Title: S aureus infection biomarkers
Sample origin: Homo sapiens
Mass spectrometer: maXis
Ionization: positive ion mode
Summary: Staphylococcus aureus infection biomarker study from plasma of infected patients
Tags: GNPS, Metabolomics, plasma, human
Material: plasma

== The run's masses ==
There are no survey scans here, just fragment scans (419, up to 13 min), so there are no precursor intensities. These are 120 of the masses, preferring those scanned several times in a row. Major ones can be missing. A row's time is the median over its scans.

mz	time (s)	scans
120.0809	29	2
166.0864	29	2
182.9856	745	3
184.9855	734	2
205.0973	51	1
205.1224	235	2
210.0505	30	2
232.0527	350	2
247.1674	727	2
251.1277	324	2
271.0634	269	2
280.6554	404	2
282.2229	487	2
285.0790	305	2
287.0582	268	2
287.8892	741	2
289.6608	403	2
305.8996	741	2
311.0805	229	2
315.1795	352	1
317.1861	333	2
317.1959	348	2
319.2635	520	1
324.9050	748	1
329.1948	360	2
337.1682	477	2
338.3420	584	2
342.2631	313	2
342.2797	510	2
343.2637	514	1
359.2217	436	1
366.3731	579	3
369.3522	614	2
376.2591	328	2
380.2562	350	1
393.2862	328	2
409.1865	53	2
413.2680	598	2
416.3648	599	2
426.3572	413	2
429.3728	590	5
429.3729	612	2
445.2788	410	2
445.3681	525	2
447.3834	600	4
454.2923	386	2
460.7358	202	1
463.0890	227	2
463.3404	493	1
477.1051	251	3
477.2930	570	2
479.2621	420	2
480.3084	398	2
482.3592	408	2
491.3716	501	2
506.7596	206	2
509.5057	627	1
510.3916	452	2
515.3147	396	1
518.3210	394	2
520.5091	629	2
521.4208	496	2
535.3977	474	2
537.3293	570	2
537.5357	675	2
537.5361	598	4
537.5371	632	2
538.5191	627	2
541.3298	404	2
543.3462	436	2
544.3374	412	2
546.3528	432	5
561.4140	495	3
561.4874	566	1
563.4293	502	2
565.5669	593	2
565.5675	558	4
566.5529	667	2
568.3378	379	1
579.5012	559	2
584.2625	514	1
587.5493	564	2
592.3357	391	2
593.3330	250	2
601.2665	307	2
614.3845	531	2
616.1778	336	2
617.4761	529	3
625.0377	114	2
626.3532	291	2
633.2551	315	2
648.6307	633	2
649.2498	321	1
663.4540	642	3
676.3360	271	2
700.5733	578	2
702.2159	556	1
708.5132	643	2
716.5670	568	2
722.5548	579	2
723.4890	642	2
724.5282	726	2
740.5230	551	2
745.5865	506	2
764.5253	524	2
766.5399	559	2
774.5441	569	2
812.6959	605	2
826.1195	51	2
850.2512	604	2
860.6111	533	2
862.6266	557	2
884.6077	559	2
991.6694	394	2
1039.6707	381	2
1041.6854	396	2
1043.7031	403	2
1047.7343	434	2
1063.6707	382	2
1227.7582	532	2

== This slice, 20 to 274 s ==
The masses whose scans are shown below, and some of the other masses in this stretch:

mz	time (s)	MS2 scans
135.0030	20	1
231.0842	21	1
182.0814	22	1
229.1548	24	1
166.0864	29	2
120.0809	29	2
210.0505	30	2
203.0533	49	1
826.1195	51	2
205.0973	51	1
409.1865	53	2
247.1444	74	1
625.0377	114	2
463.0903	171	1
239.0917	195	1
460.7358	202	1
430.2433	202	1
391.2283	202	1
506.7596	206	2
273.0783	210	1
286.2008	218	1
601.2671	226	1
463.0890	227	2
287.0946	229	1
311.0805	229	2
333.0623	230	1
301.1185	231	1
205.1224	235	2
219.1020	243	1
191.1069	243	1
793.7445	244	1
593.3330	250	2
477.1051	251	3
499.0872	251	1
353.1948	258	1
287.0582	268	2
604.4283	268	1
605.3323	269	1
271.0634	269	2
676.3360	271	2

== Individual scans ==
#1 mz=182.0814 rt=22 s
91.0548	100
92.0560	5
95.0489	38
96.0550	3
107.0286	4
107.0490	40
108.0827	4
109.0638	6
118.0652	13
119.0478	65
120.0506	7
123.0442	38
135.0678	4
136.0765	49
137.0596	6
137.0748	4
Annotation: Putatively Tyrosine (C9H11NO3, [M+H]+): NC(Cc1ccc(O)cc1)C(=O)O Could also be 3-Hydroxyphenylalanine (NC(Cc1cccc(O)c1)C(=O)O).
Peaks:
  m/z 136.0765 C8H10NO+ (CH2O2 lost)
  m/z 123.0442 C7H7O2+ (C2H5NO lost)
  m/z 107.0490 C7H7O+ (C2H5NO2 lost)
  m/z 95.0489 C6H7O+ (C3H5NO2 lost)
  m/z 91.0548 C7H7+ (C2H5NO3 lost)

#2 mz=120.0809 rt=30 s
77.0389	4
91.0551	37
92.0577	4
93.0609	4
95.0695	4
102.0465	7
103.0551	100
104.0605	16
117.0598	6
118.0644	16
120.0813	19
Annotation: Composition C8H10N+; not identified further.
Peaks:
  m/z 120.0813 C8H10N+ precursor
  m/z 103.0551 C8H7+ (NH3 lost)
  m/z 91.0551 C7H7+ (CH3N lost)

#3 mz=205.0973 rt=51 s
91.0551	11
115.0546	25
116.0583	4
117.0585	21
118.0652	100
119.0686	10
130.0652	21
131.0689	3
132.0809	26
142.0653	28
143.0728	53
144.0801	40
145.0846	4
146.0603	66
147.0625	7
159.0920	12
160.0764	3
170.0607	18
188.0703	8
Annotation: [M+H]+ of Tryptophan (C11H12N2O2); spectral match. NC(Cc1c[nH]c2ccccc12)C(=O)O.
Peaks:
  m/z 188.0703 C11H10NO2+ (NH3 lost)
  m/z 170.0607 C11H8NO+ (H2O + NH3 lost)
  m/z 159.0920 C10H11N2+ tryptophan immonium
  m/z 146.0603 C9H8NO+ (C2H5NO lost)
  m/z 144.0801 C10H10N+ (CH3NO2 lost)
  m/z 143.0728 C10H9N+•
  m/z 142.0653 C10H8N+ (CH5NO2 lost)
  m/z 132.0809 C9H10N+ (C2H3NO2 lost)
  m/z 130.0652 C9H8N+ indolylmethyl (quinolinium)
  m/z 118.0652 C8H8N+ (C3H5NO2 lost)
  m/z 115.0546 C9H7+ (C2H6N2O2 lost)
  m/z 91.0551 C7H7+

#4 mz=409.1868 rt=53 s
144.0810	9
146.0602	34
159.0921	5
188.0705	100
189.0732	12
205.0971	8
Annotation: Composition C22H25N4O4+; not identified further.
Peaks:
  m/z 205.0971 C11H13N2O2+
  m/z 188.0705 C11H10NO2+
  m/z 159.0921 C10H11N2+
  m/z 146.0602 C9H8NO+
  m/z 144.0810 C10H10N+

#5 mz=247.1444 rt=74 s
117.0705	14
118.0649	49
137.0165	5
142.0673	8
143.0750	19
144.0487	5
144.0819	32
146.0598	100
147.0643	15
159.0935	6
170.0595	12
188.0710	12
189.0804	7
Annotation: Composition C14H19N2O2+; not identified further. Likely class: Carboxylic acids and derivatives.
Peaks:
  m/z 188.0710 C11H10NO2+ (C3H9N lost)
  m/z 170.0595 C11H8NO+
  m/z 146.0598 C9H8NO+
  m/z 144.0819 C10H10N+
  m/z 118.0649 C8H8N+
  m/z 117.0705 C9H9+

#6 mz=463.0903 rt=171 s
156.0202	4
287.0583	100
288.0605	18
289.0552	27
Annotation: C21H20ClN2O8+; most likely C21H19ClN2O8 as [M+H]+. No structure assigned.
Peaks:
  m/z 287.0583 C15H12ClN2O2+
Ranked candidates for C21H19ClN2O8 [M+H]+:
  Oxazepam glucuronide, O=C1Nc2ccc(Cl)cc2C(c2ccccc2)=NC1OC1OC(C(=O)O)C(O)C(O)C1O 0.26
  none of these 0.74

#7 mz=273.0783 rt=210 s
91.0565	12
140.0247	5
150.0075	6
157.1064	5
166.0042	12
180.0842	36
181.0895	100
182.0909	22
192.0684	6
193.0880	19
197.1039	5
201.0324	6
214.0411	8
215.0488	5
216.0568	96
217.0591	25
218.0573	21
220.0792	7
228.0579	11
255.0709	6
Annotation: Ion formula probably C15H14ClN2O+.
Peaks:
  m/z 228.0579 C14H11ClN+ (CH3NO lost)
  m/z 216.0568 C13H11ClN+ (C2H3NO lost)
  m/z 214.0411 C13H9ClN+ (C2H5NO lost)
  m/z 193.0880 C14H11N+•
  m/z 181.0895 C13H11N+•

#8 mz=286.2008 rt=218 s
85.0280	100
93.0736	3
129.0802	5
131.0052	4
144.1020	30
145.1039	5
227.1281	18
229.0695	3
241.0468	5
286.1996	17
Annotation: [M+H]+ of CAR 8:1, C15H27NO4 (rule-based lipid annotation). The chain is known only by its carbons and double bonds.
Peaks:
  m/z 286.1996 C15H28NO4+ precursor
  m/z 227.1281 C12H19O4+ (C3H9N lost)
  m/z 144.1020 C7H14NO2+
  m/z 85.0280 C4H5O2+

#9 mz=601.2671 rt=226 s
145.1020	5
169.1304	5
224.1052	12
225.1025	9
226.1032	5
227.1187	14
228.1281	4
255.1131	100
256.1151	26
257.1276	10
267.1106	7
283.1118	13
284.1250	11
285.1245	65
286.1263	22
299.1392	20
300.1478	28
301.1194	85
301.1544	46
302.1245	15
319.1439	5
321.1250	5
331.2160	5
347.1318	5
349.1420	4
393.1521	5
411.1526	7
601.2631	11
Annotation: C33H37N4O7+; most likely C33H36N4O7 as [M+H]+. No structure assigned.
Peaks:
  m/z 601.2631 C33H37N4O7+ precursor
  m/z 331.2160 C23H27N2+
  m/z 321.1250 C19H17N2O3+
  m/z 319.1439 C20H19N2O2+
  m/z 301.1544 C17H21N2O3+
  m/z 301.1194 C16H17N2O4+
  m/z 300.1478 C17H20N2O3+•
  m/z 299.1392 C17H19N2O3+
  m/z 285.1245 C16H17N2O3+
  m/z 284.1250 C12H18N3O5+
  m/z 283.1118 C21H15O+
  m/z 257.1276 C15H17N2O2+
  m/z 255.1131 C15H15N2O2+
  m/z 227.1187 C14H15N2O+
  m/z 226.1032 C6H16N3O6+
  m/z 225.1025 C14H13N2O+
  m/z 145.1020 C11H13+

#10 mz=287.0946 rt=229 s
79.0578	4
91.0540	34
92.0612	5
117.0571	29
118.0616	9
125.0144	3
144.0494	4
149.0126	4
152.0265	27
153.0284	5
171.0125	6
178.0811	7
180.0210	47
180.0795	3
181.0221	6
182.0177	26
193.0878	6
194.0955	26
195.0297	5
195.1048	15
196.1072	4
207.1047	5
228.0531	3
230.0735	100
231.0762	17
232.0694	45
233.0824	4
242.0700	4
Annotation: C16H16ClN2O+; most likely C16H15ClN2O as [M+H]+. No structure assigned.
Peaks:
  m/z 230.0735 C14H13ClN+ (C2H3NO lost)
  m/z 195.1048 C14H13N+•
  m/z 180.0210 C9H7ClNO+
  m/z 152.0265 C8H7ClN+
  m/z 117.0571 C8H7N+•
  m/z 91.0540 C7H7+
Ranked candidates for C16H15ClN2O [M+H]+:
  CN1C(=O)CNC(c2ccccc2)c2cc(Cl)ccc21 0.44
  6-chloro-1,3-dimethyl-4-phenyl-4H-quinazolin-2-one, CN1C(=O)N(C)C(c2ccccc2)c2cc(Cl)ccc21 0.06
  none of these 0.50

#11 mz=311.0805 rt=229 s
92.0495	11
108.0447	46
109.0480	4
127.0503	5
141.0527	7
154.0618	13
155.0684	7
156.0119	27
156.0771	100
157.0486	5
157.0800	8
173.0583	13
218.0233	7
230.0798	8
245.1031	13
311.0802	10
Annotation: Likely Sulfadimethoxine, COc1cc(NS(=O)(=O)c2ccc(N)cc2)nc(OC)n1 (C12H14N4O4S, [M+H]+).
Peaks:
  m/z 311.0802 C12H15N4O4S+ precursor
  m/z 245.1031 C12H13N4O2+ (H2O2S lost)
  m/z 218.0233 C6H8N3O4S+ (C6H7N lost)
  m/z 173.0583 C9H7N3O+•
  m/z 156.0771 C6H10N3O2+
  m/z 156.0119 C6H6NO2S+
  m/z 154.0618 C6H8N3O2+
  m/z 127.0503 C5H7N2O2+
  m/z 108.0447 C6H6NO+
  m/z 92.0495 C6H6N+
Ranked candidates for C12H14N4O4S [M+H]+:
  Sulfadimethoxine, COc1cc(NS(=O)(=O)c2ccc(N)cc2)nc(OC)n1 0.79
  sulphamoprine, COc1cc(OC)nc(NS(=O)(=O)c2ccc(N)cc2)n1 0.09
  Sulfadoxine, COc1ncnc(NS(=O)(=O)c2ccc(N)cc2)c1OC 0.05
  none of these 0.07

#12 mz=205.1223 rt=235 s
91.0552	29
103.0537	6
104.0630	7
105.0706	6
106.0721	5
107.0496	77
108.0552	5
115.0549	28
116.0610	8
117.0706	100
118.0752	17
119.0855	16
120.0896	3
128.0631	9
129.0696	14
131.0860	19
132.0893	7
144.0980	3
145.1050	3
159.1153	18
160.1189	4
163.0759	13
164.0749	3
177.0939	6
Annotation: Composition C13H17O2+; not identified further.
Peaks:
  m/z 163.0759 C10H11O2+ (C3H6 lost)
  m/z 131.0860 C10H11+ (C3H6O2 lost)
  m/z 129.0696 C10H9+ (C3H8O2 lost)
  m/z 119.0855 C9H11+ (C4H6O2 lost)
  m/z 117.0706 C9H9+ (C4H8O2 lost)
  m/z 115.0549 C9H7+ (C4H10O2 lost)
  m/z 107.0496 C7H7O+ (C6H10O lost)
  m/z 105.0706 C8H9+
  m/z 103.0537 C8H7+
  m/z 91.0552 C7H7+

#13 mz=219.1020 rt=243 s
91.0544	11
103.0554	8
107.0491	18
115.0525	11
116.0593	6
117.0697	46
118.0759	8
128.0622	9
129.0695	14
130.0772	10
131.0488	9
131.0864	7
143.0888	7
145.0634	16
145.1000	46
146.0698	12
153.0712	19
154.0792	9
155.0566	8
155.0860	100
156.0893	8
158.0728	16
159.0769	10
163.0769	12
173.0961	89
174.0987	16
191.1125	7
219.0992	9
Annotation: C13H15O3+; most likely C13H14O3 as [M+H]+. No structure assigned.
Peaks:
  m/z 173.0961 C12H13O+ (CH2O2 lost)
  m/z 158.0728 C11H10O+•
  m/z 155.0860 C12H11+ (CH2O2 + H2O lost)
  m/z 131.0864 C10H11+ (C3H4O3 lost)
  m/z 131.0488 C9H7O+ (C4H8O2 lost)
  m/z 130.0772 C10H10+•
  m/z 129.0695 C10H9+ (C3H6O3 lost)
  m/z 117.0697 C9H9+
  m/z 107.0491 C7H7O+
  m/z 103.0554 C8H7+
  m/z 91.0544 C7H7+
Ranked candidates for C13H14O3 [M+H]+:
  2-(2-methyl-3-oxo-1,2-dihydroinden-5-yl)propanoic acid, CC1Cc2ccc(C(C)C(=O)O)cc2C1=O 0.13
  none of these 0.87

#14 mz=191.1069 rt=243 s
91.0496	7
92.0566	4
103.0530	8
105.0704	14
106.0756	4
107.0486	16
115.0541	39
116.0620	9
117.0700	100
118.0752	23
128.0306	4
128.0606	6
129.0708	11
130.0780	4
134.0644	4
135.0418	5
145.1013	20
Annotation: Composition C12H15O2+; not identified further.
Peaks:
  m/z 145.1013 C11H13+ (CH2O2 lost)
  m/z 129.0708 C10H9+ (C2H6O2 lost)
  m/z 117.0700 C9H9+ (C3H6O2 lost)
  m/z 115.0541 C9H7+ (C3H8O2 lost)
  m/z 107.0486 C7H7O+ (C5H8O lost)
  m/z 105.0704 C8H9+ (C4H6O2 lost)

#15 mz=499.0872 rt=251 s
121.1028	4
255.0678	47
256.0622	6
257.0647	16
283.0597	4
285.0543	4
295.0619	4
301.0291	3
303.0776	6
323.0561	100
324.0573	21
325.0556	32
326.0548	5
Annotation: Tentatively CN1C(=O)C(OC2OC(C(=O)O)C(O)C(O)C2O)N=C(c2ccccc2)c2cc(Cl)ccc21 or a related isomer (C22H21ClN2O8, [M+Na]+).
Peaks:
  m/z 326.0548 C16H14ClNNaO3+
  m/z 325.0556 C12H15ClN2NaO5+
  m/z 323.0561 C16H13ClN2NaO2+
  m/z 256.0622 C14H10NO4+

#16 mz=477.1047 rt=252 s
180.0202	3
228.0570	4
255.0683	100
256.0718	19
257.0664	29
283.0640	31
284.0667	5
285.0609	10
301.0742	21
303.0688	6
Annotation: Appears at about the same time as scan 15, and the two masses fit one molecule, C22H21ClN2O8, as [M+Na]+ there and [M+H]+ here. Likely CN1C(=O)C(OC2OC(C(=O)O)C(O)C(O)C2O)N=C(c2ccccc2)c2cc(Cl)ccc21 or a close isomer (C22H21ClN2O8, [M+H]+).
Peaks:
  m/z 303.0688 C19H12ClN2+
  m/z 301.0742 C16H14ClN2O2+
  m/z 285.0609 C12H13O8+
  m/z 283.0640 C16H12ClN2O+
  m/z 257.0664 C11H13O7+
  m/z 255.0683 C15H12ClN2+
  m/z 228.0570 C14H11ClN+

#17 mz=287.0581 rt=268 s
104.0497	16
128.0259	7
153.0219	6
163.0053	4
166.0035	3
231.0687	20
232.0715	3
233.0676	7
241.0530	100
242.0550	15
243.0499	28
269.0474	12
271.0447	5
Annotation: [M+H]+, C15H11ClN2O2, O=C1Nc2ccc(Cl)cc2C(c2ccccc2)=NC1O, Oxazepam [level 2].
Peaks:
  m/z 269.0474 C15H10ClN2O+ (H2O lost)
  m/z 241.0530 C14H10ClN2+ (CH2O2 lost)
  m/z 231.0687 C13H12ClN2+ (C2O2 lost)
  m/z 163.0053 C8H4ClN2+
  m/z 153.0219 C7H6ClN2+
  m/z 128.0259 C6H7ClN+

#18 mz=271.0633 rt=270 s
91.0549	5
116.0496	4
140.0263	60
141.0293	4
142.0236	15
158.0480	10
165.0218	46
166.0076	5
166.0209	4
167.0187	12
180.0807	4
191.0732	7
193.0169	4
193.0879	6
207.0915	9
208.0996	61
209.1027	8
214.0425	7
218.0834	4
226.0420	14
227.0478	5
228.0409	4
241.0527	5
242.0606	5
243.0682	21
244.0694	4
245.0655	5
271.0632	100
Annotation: C15H12ClN2O+; most likely C15H11ClN2O as [M+H]+. No structure assigned. Likely class: Benzodiazepines.
Peaks:
  m/z 271.0632 C15H12ClN2O+ precursor
  m/z 243.0682 C14H12ClN2+ (CO lost)
  m/z 241.0527 C14H10ClN2+ (CH2O lost)
  m/z 226.0420 C14H9ClN+ (CH3NO lost)
  m/z 214.0425 C13H9ClN+ (C2H3NO lost)
  m/z 208.0996 C14H12N2+•
  m/z 207.0915 C14H11N2+ (CHClO lost)
  m/z 193.0169 C9H6ClN2O+ (C6H6 lost)
  m/z 191.0732 C14H9N+•
  m/z 180.0807 C13H10N+ (C2H2ClNO lost)
  m/z 165.0218 C8H6ClN2+
  m/z 158.0480 C9H6N2O+•
  m/z 140.0263 C7H7ClN+
  m/z 116.0496 C8H6N+
  m/z 91.0549 C7H7+

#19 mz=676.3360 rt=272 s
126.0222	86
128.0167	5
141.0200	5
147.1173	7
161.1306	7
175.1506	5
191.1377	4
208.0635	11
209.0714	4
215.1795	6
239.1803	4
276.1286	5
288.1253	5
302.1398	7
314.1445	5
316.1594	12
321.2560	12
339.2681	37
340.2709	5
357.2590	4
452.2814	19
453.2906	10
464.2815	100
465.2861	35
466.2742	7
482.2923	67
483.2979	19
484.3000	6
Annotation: C32H54NO12S+; most likely C32H53NO12S as [M+H]+. No structure assigned. Likely class: Steroids and steroid derivatives.
Peaks:
  m/z 453.2906 C22H45O7S+
  m/z 357.2590 C27H33+
  m/z 339.2681 C24H35O+
  m/z 302.1398 C17H20NO4+
  m/z 276.1286 C12H22NO4S+
  m/z 239.1803 C18H23+
  m/z 215.1795 C16H23+
  m/z 208.0635 C7H14NO4S+
  m/z 147.1173 C11H15+
  m/z 128.0167 C5H6NOS+
  m/z 126.0222 C2H8NO3S+
Ranked candidates for C32H53NO12S [M+H]+:
  CC(CCC(=O)NCCS(=O)(=O)O)C1CCC2C3CCC4CC(OC5OC(C(=O)O)C(O)C(O)C5O)CCC4(CO)C3CCC12C (in silico) 0.05
  CC(CCC(=O)NCCS(=O)(=O)O)C1CCC2C3C(OC4OC(C(=O)O)C(O)C(O)C4O)CC4CC(O)CCC4(C)C3CCC12C (in silico) 0.04
  CC(CCC(=O)NCCS(=O)(=O)O)C1CCC2C3CC(O)C4CC(OC5OC(C(=O)O)C(O)C(O)C5O)CCC4(C)C3CCC12C 0.03
  none of these 0.88

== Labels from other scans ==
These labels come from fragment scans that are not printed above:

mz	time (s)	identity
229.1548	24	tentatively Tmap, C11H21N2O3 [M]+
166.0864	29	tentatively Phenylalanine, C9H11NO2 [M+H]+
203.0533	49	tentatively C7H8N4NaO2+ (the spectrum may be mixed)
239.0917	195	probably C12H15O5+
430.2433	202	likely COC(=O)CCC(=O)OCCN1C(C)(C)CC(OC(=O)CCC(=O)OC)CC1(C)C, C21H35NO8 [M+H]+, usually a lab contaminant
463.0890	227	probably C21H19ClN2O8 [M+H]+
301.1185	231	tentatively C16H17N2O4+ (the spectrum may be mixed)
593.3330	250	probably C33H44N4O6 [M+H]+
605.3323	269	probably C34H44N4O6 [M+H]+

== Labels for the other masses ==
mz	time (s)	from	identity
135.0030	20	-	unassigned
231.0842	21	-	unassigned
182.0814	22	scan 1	putatively Tyrosine or an isomer, C9H11NO3 [M+H]+
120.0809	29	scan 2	C8H10N+
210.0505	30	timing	probably [M+2Na-H]+ of the molecule that gives 166.0864 (tentatively Phenylalanine)
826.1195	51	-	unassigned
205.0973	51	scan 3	putatively Tryptophan, C11H12N2O2 [M+H]+
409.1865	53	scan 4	C22H25N4O4+
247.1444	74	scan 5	C14H19N2O2+
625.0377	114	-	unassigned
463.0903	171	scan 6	probably C21H19ClN2O8 [M+H]+
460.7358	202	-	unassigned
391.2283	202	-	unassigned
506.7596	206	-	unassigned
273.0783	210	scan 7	tentatively C15H14ClN2O+
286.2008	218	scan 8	CAR 8:1, C15H27NO4 [M+H]+
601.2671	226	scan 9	probably C33H36N4O7 [M+H]+
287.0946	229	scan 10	probably C16H15ClN2O [M+H]+
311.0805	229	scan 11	likely Sulfadimethoxine, C12H14N4O4S [M+H]+, often an added standard
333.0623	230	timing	probably [M+Na]+ of the molecule that gives 311.0805 (likely Sulfadimethoxine), often an added standard
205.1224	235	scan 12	C13H17O2+
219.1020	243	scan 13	probably C13H14O3 [M+H]+
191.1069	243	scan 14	C12H15O2+
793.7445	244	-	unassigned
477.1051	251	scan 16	likely CN1C(=O)C(OC2OC(C(=O)O)C(O)C(O)C2O)N=C(c2ccccc2)c2cc(Cl)ccc21 or an isomer, C22H21ClN2O8 [M+H]+
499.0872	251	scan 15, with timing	probably [M+Na]+ of the molecule that gives 477.1051 (C22H21ClN2O8)
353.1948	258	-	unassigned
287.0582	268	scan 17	putatively Oxazepam, C15H11ClN2O2 [M+H]+
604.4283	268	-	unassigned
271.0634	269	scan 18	probably C15H11ClN2O [M+H]+
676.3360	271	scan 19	probably C32H53NO12S [M+H]+

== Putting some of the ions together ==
- At 29 s, 2 masses probably come from one molecule, tentatively Phenylalanine (C9H11NO2): 166.0864 [M+H]+ and 210.0505 [M+2Na-H]+.
- At 229 s, 2 masses probably come from one molecule, likely Sulfadimethoxine (C12H14N4O4S), often an added standard: 311.0805 [M+H]+ and 333.0623 [M+Na]+.
- At 251 s, 2 masses probably come from one molecule, likely CN1C(=O)C(OC2OC(C(=O)O)C(O)C(O)C2O)N=C(c2ccccc2)c2cc(Cl)ccc21 or an isomer (C22H21ClN2O8): 477.1051 [M+H]+ and 499.0872 [M+Na]+.